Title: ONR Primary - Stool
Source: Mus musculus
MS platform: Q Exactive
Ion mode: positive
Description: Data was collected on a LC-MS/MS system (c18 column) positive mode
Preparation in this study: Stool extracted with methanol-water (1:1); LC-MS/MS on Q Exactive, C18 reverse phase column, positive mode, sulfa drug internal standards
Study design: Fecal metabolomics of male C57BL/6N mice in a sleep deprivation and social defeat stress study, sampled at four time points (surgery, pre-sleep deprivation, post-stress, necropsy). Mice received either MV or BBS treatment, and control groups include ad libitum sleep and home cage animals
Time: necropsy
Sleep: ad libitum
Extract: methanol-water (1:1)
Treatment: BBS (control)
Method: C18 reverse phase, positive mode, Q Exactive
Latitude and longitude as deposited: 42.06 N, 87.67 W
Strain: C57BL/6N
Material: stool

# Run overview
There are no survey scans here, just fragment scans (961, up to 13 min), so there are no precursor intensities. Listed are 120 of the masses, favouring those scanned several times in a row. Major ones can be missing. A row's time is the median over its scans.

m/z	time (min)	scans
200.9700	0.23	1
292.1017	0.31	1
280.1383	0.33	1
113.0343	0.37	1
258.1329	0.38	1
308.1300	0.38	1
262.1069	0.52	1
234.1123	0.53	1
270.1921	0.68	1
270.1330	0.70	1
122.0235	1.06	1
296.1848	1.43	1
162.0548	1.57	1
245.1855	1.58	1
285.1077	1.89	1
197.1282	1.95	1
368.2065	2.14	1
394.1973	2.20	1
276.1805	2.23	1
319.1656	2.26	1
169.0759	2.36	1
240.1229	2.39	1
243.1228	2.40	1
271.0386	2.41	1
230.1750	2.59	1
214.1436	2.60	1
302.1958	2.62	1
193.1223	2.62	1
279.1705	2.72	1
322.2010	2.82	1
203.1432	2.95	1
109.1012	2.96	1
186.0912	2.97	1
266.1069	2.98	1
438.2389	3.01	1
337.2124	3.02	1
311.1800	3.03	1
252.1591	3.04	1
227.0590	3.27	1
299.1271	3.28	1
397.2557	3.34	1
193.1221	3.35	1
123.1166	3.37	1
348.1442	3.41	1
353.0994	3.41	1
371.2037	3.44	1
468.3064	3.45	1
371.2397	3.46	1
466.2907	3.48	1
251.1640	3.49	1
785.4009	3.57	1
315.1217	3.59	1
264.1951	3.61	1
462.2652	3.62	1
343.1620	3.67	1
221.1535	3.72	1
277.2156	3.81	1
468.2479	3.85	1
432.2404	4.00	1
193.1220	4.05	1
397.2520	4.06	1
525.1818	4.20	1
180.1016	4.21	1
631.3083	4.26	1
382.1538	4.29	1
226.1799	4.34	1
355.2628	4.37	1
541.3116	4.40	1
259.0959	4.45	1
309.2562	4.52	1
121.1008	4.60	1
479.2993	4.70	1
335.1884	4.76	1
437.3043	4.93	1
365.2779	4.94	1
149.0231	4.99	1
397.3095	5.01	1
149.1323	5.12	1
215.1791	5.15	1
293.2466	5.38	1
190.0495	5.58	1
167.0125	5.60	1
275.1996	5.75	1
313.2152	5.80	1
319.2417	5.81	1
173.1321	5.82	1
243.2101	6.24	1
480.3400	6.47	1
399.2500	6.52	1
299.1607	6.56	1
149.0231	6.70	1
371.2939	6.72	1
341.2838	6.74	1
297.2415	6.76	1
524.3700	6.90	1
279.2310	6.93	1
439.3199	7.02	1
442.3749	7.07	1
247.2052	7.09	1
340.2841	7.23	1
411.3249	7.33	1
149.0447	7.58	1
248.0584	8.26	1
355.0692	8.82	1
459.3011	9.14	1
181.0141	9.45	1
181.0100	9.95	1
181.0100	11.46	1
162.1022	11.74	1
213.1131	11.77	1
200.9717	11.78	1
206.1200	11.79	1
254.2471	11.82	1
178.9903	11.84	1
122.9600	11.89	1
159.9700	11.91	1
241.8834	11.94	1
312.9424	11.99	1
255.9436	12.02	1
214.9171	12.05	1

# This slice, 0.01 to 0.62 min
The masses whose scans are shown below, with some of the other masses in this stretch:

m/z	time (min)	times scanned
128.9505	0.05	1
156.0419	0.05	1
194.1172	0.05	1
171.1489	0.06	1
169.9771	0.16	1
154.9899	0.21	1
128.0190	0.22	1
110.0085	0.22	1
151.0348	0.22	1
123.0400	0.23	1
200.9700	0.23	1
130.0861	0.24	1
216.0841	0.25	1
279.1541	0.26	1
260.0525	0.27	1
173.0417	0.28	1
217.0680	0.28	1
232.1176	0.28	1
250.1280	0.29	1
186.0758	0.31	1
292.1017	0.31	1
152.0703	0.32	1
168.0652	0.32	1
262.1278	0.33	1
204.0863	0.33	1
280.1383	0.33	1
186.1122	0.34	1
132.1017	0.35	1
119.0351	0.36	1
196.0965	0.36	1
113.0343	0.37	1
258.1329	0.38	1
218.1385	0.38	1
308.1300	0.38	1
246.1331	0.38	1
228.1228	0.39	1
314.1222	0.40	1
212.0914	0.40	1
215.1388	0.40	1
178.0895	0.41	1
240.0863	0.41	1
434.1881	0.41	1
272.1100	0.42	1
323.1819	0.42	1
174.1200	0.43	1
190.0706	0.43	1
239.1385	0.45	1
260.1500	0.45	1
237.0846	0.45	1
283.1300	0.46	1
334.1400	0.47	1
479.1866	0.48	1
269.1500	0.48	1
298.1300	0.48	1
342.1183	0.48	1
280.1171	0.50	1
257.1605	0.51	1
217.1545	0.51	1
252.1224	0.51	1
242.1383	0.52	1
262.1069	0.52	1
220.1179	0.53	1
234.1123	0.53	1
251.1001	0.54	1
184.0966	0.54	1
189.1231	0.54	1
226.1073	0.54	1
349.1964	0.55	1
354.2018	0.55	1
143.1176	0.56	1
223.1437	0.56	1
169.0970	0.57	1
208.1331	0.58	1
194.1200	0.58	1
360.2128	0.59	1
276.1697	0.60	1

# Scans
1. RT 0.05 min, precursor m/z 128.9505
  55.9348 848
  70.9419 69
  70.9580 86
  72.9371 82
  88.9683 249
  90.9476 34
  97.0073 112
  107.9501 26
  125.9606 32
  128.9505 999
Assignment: Likely inorganic or metal-containing ion. Estimated probability 0.80.

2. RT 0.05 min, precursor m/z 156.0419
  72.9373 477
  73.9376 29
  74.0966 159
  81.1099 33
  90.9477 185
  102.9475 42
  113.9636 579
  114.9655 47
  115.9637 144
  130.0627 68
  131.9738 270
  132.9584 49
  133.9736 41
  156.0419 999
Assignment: Likely inorganic or metal-containing ion. A better scan would help confirm this. Estimated probability 0.78.

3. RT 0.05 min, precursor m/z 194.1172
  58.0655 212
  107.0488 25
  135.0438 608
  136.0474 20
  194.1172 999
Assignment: [M]+ of C11H16NO2; a weak lead is (4-carboxyphenyl)methyl-trimethylazanium, C[N+](C)(C)Cc1ccc(C(=O)O)cc1 or something close to it. Estimated probability 0.52.
Peak formulas, by exact mass:
58.0655: C3H8N+
107.0488: C7H7O+
135.0438: C8H7O2+
194.1172: C11H16NO2+ (precursor)
Structure candidates for C11H16NO2 [M]+, most likely first:
(4-carboxyphenyl)methyl-trimethylazanium, C[N+](C)(C)Cc1ccc(C(=O)O)cc1 (0.35)
(3-carboxyphenyl)methyl-trimethylazanium, C[N+](C)(C)Cc1cccc(C(=O)O)c1 (0.06)
something else (0.59)

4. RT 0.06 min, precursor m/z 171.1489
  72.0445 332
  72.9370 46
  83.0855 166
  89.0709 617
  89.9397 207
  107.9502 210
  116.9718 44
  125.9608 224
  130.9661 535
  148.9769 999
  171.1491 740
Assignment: Best ion formula, uncertain: C9H19N2O+. Some main peaks are unassigned, so the spectrum may be mixed.

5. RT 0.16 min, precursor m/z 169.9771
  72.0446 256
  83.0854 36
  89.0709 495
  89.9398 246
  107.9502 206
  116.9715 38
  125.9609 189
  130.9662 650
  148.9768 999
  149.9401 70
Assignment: Likely inorganic or metal-containing ion. Estimated probability 0.80.

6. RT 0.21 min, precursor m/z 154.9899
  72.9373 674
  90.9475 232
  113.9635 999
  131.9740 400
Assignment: Likely inorganic or metal-containing ion. Estimated probability 0.80.

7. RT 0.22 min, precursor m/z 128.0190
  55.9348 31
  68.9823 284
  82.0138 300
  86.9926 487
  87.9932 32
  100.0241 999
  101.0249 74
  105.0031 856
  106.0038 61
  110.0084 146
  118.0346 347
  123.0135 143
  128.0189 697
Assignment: Reads as magnesium adduct ion (MgC3H6NO3+). Estimated probability 0.73.

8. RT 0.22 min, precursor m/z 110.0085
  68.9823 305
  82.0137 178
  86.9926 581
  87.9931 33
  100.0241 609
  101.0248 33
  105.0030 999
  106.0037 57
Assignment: Reads as magnesium adduct ion (MgC3H4NO2+). Estimated probability 0.96.

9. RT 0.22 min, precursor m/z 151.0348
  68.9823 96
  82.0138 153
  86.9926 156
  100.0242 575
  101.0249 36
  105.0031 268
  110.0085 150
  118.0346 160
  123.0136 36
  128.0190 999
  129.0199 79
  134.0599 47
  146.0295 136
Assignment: Reads as magnesium adduct ion (MgC5H7N2O2+). Estimated probability 0.79.

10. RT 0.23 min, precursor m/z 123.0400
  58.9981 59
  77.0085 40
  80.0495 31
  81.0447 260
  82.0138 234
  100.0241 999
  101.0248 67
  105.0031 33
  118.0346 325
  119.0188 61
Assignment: Reads as magnesium adduct ion (MgC4H7N2O+). Estimated probability 0.89.

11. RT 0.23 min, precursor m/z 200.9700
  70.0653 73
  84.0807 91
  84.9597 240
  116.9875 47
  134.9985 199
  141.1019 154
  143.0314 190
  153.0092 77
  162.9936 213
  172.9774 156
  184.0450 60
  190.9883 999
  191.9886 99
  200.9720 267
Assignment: Not annotated.

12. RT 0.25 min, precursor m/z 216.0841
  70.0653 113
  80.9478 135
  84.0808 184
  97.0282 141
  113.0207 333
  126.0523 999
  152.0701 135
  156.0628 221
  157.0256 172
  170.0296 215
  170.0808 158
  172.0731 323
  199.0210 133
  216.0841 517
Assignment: Best ion formula, uncertain: C7H15NNaO5+. Estimated probability 0.53.
Peak formulas, by exact mass:
70.0653: C4H8N+
84.0808: C5H10N+
97.0282: C5H5O2+
113.0207: C3H6NaO3+
126.0523: C4H9NNaO2+
156.0628: C5H11NNaO3+
216.0841: C7H15NNaO5+ (precursor)

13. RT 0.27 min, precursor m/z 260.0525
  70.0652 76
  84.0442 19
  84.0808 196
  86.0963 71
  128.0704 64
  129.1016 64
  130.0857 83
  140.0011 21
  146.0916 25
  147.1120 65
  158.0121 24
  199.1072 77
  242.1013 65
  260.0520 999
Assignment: Ion C8H15KNO6+, likely [M+K]+ of C8H15NO6; structure open. Another ion of the same compound would help confirm this. Estimated probability 0.72.
Peak formulas, by exact mass:
70.0652: C4H8N+
84.0442: C4H6NO+
84.0808: C5H10N+
86.0963: C5H12N+
128.0704: C6H10NO2+
130.0857: C6H12NO2+
260.0520: C8H15KNO6+ (precursor)

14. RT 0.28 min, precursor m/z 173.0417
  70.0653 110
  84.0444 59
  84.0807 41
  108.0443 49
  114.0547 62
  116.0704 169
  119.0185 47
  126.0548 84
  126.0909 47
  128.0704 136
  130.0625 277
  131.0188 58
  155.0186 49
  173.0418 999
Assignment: By mass alone: 108.0443 C6H6NO+.

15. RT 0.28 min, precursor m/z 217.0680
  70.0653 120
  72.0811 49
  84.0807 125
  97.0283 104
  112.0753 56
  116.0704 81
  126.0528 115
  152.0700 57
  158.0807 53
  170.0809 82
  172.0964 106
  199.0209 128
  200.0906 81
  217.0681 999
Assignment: By mass alone: 70.0653 C4H8N+. Possible markers: 70.0653 (proline immonium).

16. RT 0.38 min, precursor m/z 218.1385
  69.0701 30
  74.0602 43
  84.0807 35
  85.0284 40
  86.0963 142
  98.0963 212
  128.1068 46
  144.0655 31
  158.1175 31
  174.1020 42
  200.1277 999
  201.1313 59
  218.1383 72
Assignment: Level 3: related to the [M+H]+ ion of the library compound, O=CC(NC1CCCC1)C(O)C(O)C(O)CO, with -CH2O (-30.0106 Da). Formula C10H19NO4, [M+H]+. Treat the relationship as a lead only.
Peak formulas, by exact mass:
69.0701: C5H9+
85.0284: C4H5O2+
98.0963: C6H12N+
128.1068: C7H14NO+
144.0655: C6H10NO3+
200.1277: C10H18NO3+
218.1383: C10H20NO4+ (precursor)

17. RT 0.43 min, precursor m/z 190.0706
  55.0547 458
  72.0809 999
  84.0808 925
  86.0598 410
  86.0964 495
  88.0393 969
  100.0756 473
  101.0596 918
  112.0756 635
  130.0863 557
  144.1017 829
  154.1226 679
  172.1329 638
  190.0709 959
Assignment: Ion C7H12NO5+, likely [M+H]+ of C7H11NO5; structure open. Estimated probability 0.81.
Peak formulas, by exact mass:
55.0547: C4H7+
72.0809: C4H10N+
84.0808: C5H10N+
86.0598: C4H8NO+
88.0393: C3H6NO2+
100.0756: C5H10NO+
101.0596: C5H9O2+
112.0756: C6H10NO+
190.0709: C7H12NO5+ (precursor)

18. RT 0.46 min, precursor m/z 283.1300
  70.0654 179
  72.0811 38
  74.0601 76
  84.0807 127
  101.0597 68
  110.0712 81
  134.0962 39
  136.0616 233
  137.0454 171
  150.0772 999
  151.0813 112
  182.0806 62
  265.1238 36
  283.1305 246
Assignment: Best ion formula, uncertain: C13H19N2O5+. A better scan would help confirm this.

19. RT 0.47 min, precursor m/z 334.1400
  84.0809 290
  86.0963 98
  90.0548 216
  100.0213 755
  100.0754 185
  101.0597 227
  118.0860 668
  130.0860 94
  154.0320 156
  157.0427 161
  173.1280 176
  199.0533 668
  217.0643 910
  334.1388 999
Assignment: Best ion formula, uncertain: C16H20N3O5+. A better scan would help confirm this.

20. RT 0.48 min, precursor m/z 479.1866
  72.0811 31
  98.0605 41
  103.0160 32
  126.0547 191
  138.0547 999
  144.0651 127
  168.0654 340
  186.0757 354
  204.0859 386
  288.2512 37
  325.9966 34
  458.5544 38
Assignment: [M+H-H2O]+ of C19H32N2O13; probably (NAG)(NAM)-None, CC(=O)NC1C(OC2C(CO)OC(O)C(NC(C)=O)C2OC(C)C(=O)O)OC(CO)C(O)C1O or a near isomer. Estimated probability 0.82. Class: Organooxygen compounds.
Peak formulas, by exact mass:
98.0605: C5H8NO+
126.0547: C6H8NO2+
138.0547: C7H8NO2+
144.0651: C6H10NO3+
168.0654: C8H10NO3+
186.0757: C8H12NO4+
204.0859: C8H14NO5+
Structure candidates, most likely first:
(NAG)(NAM)-None, CC(=O)NC1C(OC2C(CO)OC(O)C(NC(C)=O)C2OC(C)C(=O)O)OC(CO)C(O)C1O as [M+H-H2O]+ (0.48)
(NAG)(anNAM)-None, CC(=O)NC1C(OC2C3COC(O3)C(NC(C)=O)C2OC(C)C(=O)O)OC(CO)C(O)C1O as [M+H]+ (0.07)
beta-MurNAc-(1->4)-GlcpNAc, CC(=O)NC1C(O)OC(CO)C(OC2OC(CO)C(O)C(OC(C)C(=O)O)C2NC(C)=O)C1O as [M+H-H2O]+ (0.07)
CC(=O)NC1C(OC(=O)C(C)OC2C(O)C(CO)OC(O)C2NC(C)=O)OC(CO)C(O)C1O as [M+H-H2O]+ (0.03)
something else (0.35)

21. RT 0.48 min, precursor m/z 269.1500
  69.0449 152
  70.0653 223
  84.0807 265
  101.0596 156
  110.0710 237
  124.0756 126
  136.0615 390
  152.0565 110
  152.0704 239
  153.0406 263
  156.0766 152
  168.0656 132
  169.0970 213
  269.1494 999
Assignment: Ion C13H21N2O4+, likely [M+H]+ of C13H20N2O4; structure open. A better scan would help confirm this. Estimated probability 0.72.
Peak formulas, by exact mass:
69.0449: C3H5N2+
70.0653: C4H8N+
84.0807: C5H10N+
101.0596: C5H9O2+
124.0756: C7H10NO+
152.0704: C8H10NO2+
168.0656: C8H10NO3+
169.0970: C8H13N2O2+
269.1494: C13H21N2O4+ (precursor)
Structure candidates for C13H20N2O4 [M+H]+, most likely first:
Cc1ncc(CO)c(CNC(C(=O)O)C(C)C)c1O (0.39)
something else (0.61)

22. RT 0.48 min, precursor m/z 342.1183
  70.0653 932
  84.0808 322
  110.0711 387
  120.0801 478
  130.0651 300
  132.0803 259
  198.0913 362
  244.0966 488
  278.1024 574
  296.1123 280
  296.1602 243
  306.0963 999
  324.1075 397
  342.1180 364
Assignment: Ion C15H20NO8+, likely [M+H]+ of C15H19NO8; structure open. Estimated probability 0.95.
Peak formulas, by exact mass:
70.0653: C4H8N+
84.0808: C5H10N+
120.0801: C8H10N+
130.0651: C9H8N+
132.0803: C9H10N+
198.0913: C13H12NO+
244.0966: C14H14NO3+
278.1024: C14H16NO5+
296.1123: C14H18NO6+
306.0963: C15H16NO6+
324.1075: C15H18NO7+
342.1180: C15H20NO8+ (precursor)
Structure candidates for C15H19NO8 [M+H]+, most likely first:
O=C(O)C(Cc1ccccc1)NC(=O)C1OC(O)C(O)C(O)C1O (in silico) (0.15)
O=CC(O)C(O)C(O)C(O)C(=O)NC(Cc1ccccc1)C(=O)O (in silico) (0.03)
something else (0.82)

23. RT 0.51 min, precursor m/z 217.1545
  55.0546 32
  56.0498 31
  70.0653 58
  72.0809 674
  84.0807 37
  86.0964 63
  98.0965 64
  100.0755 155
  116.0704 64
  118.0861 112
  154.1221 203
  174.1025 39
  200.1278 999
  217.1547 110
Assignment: Tentatively 2-(5-aminopentanoylamino)-3-methylbutanoic acid, CC(C)C(NC(=O)CCCCN)C(=O)O (C10H20N2O3, [M+H]+). Estimated probability 0.60. Class: Carboxylic acids and derivatives.
Peak formulas, by exact mass:
70.0653: C4H8N+
72.0809: C4H10N+
86.0964: C5H12N+
98.0965: C6H12N+
100.0755: C5H10NO+
116.0704: C5H10NO2+
118.0861: C5H12NO2+
154.1221: C9H16NO+
200.1278: C10H18NO3+
217.1547: C10H21N2O3+ (precursor)
Structure candidates for C10H20N2O3 [M+H]+, most likely first:
2-(5-aminopentanoylamino)-3-methylbutanoic acid, CC(C)C(NC(=O)CCCCN)C(=O)O (0.60)
2-(5-aminopentanoylamino)pentanoic acid, CCCC(NC(=O)CCCCN)C(=O)O (0.05)
something else (0.35)

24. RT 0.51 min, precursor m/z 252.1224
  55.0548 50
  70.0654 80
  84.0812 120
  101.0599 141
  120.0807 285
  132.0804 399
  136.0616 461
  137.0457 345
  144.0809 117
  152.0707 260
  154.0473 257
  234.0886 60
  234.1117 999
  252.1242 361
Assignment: Ion C13H18NO4+, likely [M+H]+ of C13H17NO4; structure open. Estimated probability 0.81.
Peak formulas, by exact mass:
55.0548: C4H7+
70.0654: C4H8N+
84.0812: C5H10N+
101.0599: C5H9O2+
120.0807: C8H10N+
132.0804: C9H10N+
144.0809: C10H10N+
152.0707: C8H10NO2+
234.1117: C13H16NO3+
252.1242: C13H18NO4+ (precursor)

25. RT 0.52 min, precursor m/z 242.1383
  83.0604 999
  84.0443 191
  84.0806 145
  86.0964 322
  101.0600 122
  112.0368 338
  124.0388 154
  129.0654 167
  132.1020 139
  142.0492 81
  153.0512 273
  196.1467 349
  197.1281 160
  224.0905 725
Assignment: Ion formula C12H20NO4+; adduct and structure open. A better scan would help confirm this.

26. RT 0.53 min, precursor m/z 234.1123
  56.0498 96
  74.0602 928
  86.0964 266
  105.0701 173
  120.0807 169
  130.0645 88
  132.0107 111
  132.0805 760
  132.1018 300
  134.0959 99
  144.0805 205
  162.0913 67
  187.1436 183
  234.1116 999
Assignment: Elutes with scan 24, and together they fit one molecule, C13H17NO4, as [M+H]+ there and [M+H-H2O]+ here. That would make the ion C13H16NO3+.
Peak formulas, by exact mass:
56.0498: C3H6N+
74.0602: C3H8NO+
86.0964: C5H12N+
105.0701: C8H9+
120.0807: C8H10N+
130.0645: C9H8N+
132.0805: C9H10N+
134.0959: C9H12N+
144.0805: C10H10N+
162.0913: C10H12NO+
234.1116: C13H16NO3+ (precursor)

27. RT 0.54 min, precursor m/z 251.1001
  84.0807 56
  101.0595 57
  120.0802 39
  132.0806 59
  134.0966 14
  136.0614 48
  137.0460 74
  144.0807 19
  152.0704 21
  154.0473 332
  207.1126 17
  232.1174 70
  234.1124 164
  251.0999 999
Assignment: Best ion formula, uncertain: C10H16N2NaO4+. Estimated probability 0.66.
Peak formulas, by exact mass:
84.0807: C5H10N+
101.0595: C5H9O2+
120.0802: C8H10N+
132.0806: C9H10N+
134.0966: C9H12N+
137.0460: C7H7NO2+•
152.0704: C8H10NO2+
154.0473: C5H9NNaO3+
251.0999: C10H16N2NaO4+ (precursor)

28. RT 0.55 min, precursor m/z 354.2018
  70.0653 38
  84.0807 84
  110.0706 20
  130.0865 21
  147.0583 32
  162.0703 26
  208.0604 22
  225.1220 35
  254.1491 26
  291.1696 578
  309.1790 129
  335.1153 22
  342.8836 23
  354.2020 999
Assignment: Best ion formula, uncertain: C17H28N3O5+. Another ion of the same compound would help confirm this. Estimated probability 0.51.
Peak formulas, by exact mass:
70.0653: C4H8N+
84.0807: C5H10N+
225.1220: C11H17N2O3+
254.1491: C12H20N3O3+
291.1696: C16H23N2O3+
309.1790: C16H25N2O4+
354.2020: C17H28N3O5+ (precursor)

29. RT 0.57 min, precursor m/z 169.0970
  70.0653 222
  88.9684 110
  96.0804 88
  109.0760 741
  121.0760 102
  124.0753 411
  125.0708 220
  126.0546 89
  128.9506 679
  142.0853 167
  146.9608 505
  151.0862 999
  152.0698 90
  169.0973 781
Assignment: Ion C8H13N2O2+, likely [M+H]+ of C8H12N2O2; structure open. Estimated probability 0.81.
Peak formulas, by exact mass:
70.0653: C4H8N+
96.0804: C6H10N+
109.0760: C6H9N2+
121.0760: C7H9N2+
124.0753: C7H10NO+
125.0708: C6H9N2O+
126.0546: C6H8NO2+
142.0853: C7H12NO2+
151.0862: C8H11N2O+
152.0698: C8H10NO2+
169.0973: C8H13N2O2+ (precursor)

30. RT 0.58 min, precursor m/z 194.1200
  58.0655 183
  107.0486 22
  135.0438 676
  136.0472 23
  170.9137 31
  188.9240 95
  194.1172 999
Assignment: Ion C11H16NO2+, likely [M+H]+ of C11H15NO2; structure open. Estimated probability 0.90.
Peak formulas, by exact mass:
58.0655: C3H8N+
135.0438: C8H7O2+
194.1172: C11H16NO2+ (precursor)
Structure candidates for C11H15NO2 [M+H]+, most likely first:
Butyl 4-aminobenzoate, CCCCOC(=O)c1ccc(N)cc1 (0.30)
pentyl pyridine-4-carboxylate, CCCCCOC(=O)c1ccncc1 (0.07)
something else (0.63)

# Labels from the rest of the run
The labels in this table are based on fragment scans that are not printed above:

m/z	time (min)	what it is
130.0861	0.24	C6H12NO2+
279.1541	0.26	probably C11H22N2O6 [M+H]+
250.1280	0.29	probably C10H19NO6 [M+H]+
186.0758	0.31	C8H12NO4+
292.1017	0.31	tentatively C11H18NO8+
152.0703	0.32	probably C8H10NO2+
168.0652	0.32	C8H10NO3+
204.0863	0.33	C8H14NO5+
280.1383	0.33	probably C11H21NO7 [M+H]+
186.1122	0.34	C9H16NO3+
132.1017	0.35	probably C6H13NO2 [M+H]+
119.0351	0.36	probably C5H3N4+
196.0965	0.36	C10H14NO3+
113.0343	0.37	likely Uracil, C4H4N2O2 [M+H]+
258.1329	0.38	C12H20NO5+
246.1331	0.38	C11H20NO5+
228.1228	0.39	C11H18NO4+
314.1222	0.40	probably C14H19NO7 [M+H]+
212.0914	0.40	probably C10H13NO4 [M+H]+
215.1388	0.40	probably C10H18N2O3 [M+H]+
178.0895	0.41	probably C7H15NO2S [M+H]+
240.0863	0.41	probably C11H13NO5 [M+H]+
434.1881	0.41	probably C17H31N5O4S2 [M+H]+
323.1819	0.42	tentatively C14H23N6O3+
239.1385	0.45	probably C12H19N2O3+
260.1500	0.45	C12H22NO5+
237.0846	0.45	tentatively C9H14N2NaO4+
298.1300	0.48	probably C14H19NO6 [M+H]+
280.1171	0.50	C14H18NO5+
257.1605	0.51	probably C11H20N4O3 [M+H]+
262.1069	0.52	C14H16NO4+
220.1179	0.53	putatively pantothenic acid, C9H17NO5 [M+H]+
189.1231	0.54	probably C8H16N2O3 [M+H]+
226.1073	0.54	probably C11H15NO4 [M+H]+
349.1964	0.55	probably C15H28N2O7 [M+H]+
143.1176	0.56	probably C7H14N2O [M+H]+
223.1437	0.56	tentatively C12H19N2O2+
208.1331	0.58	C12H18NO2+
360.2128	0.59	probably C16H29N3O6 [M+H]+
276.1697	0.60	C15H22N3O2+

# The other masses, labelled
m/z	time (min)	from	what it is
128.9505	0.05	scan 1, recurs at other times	probably an inorganic or metal-containing ion (perhaps background, or a peak's tail)
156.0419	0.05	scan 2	probably an inorganic or metal-containing ion
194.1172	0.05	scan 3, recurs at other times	tentatively (4-carboxyphenyl)methyl-trimethylazanium or an isomer, C11H16NO2 [M]+, usually a lab contaminant (perhaps background, or a peak's tail)
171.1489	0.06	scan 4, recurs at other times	tentatively C9H19N2O+ (the spectrum may be mixed) (perhaps background, or a peak's tail)
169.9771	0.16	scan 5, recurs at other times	probably an inorganic or metal-containing ion (perhaps background, or a peak's tail)
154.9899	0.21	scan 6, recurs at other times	probably an inorganic or metal-containing ion (perhaps background, or a peak's tail)
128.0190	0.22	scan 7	probably a magnesium adduct ion
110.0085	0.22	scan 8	probably a magnesium adduct ion
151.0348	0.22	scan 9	probably a magnesium adduct ion
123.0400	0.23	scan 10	probably a magnesium adduct ion
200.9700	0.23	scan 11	unlabelled
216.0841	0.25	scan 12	tentatively C7H15NNaO5+
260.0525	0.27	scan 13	probably C8H15NO6 [M+K]+
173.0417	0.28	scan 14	unlabelled
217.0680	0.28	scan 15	unlabelled
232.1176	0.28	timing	probably [M+H-H2O]+ of the molecule that gives 250.1280 (C10H19NO6)
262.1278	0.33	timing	probably [M+H-NH3]+ of the molecule that gives 279.1541 (C11H22N2O6)
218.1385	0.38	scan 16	probably C10H19NO4 [M+H]+
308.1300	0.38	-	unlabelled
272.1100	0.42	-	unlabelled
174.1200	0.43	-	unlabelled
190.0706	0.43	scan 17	probably C7H11NO5 [M+H]+
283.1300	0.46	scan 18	tentatively C13H19N2O5+
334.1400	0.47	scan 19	tentatively C16H20N3O5+
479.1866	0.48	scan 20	likely (NAG)(NAM)-None or an isomer, C19H32N2O13 [M+H-H2O]+
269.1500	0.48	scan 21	probably C13H20N2O4 [M+H]+
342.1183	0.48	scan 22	probably C15H19NO8 [M+H]+
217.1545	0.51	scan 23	tentatively 2-(5-aminopentanoylamino)-3-methylbutanoic acid, C10H20N2O3 [M+H]+
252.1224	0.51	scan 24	probably C13H17NO4 [M+H]+
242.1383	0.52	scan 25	probably C12H20NO4+
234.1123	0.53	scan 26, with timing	probably [M+H-H2O]+ of the molecule that gives 252.1224 (C13H17NO4)
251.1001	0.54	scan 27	tentatively C10H16N2NaO4+
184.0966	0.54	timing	probably [M+H-2H2O]+ of the molecule that gives 220.1179 (putatively pantothenic acid)
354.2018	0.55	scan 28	tentatively C17H28N3O5+
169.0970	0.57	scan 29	probably C8H12N2O2 [M+H]+
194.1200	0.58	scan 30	probably C11H15NO2 [M+H]+

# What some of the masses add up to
- At 0.26 min, 2 masses probably come from one molecule, C11H22N2O6: 279.1541 [M+H]+ and 262.1278 [M+H-NH3]+.
- At 0.29 min, 2 masses probably come from one molecule, C10H19NO6: 250.1280 [M+H]+ and 232.1176 [M+H-H2O]+.
- At 0.51 min, 2 masses probably come from one molecule, C13H17NO4: 252.1224 [M+H]+ and 234.1123 [M+H-H2O]+.
- At 0.53 min, 2 masses probably come from one molecule, putatively pantothenic acid (C9H17NO5): 220.1179 [M+H]+ and 184.0966 [M+H-2H2O]+.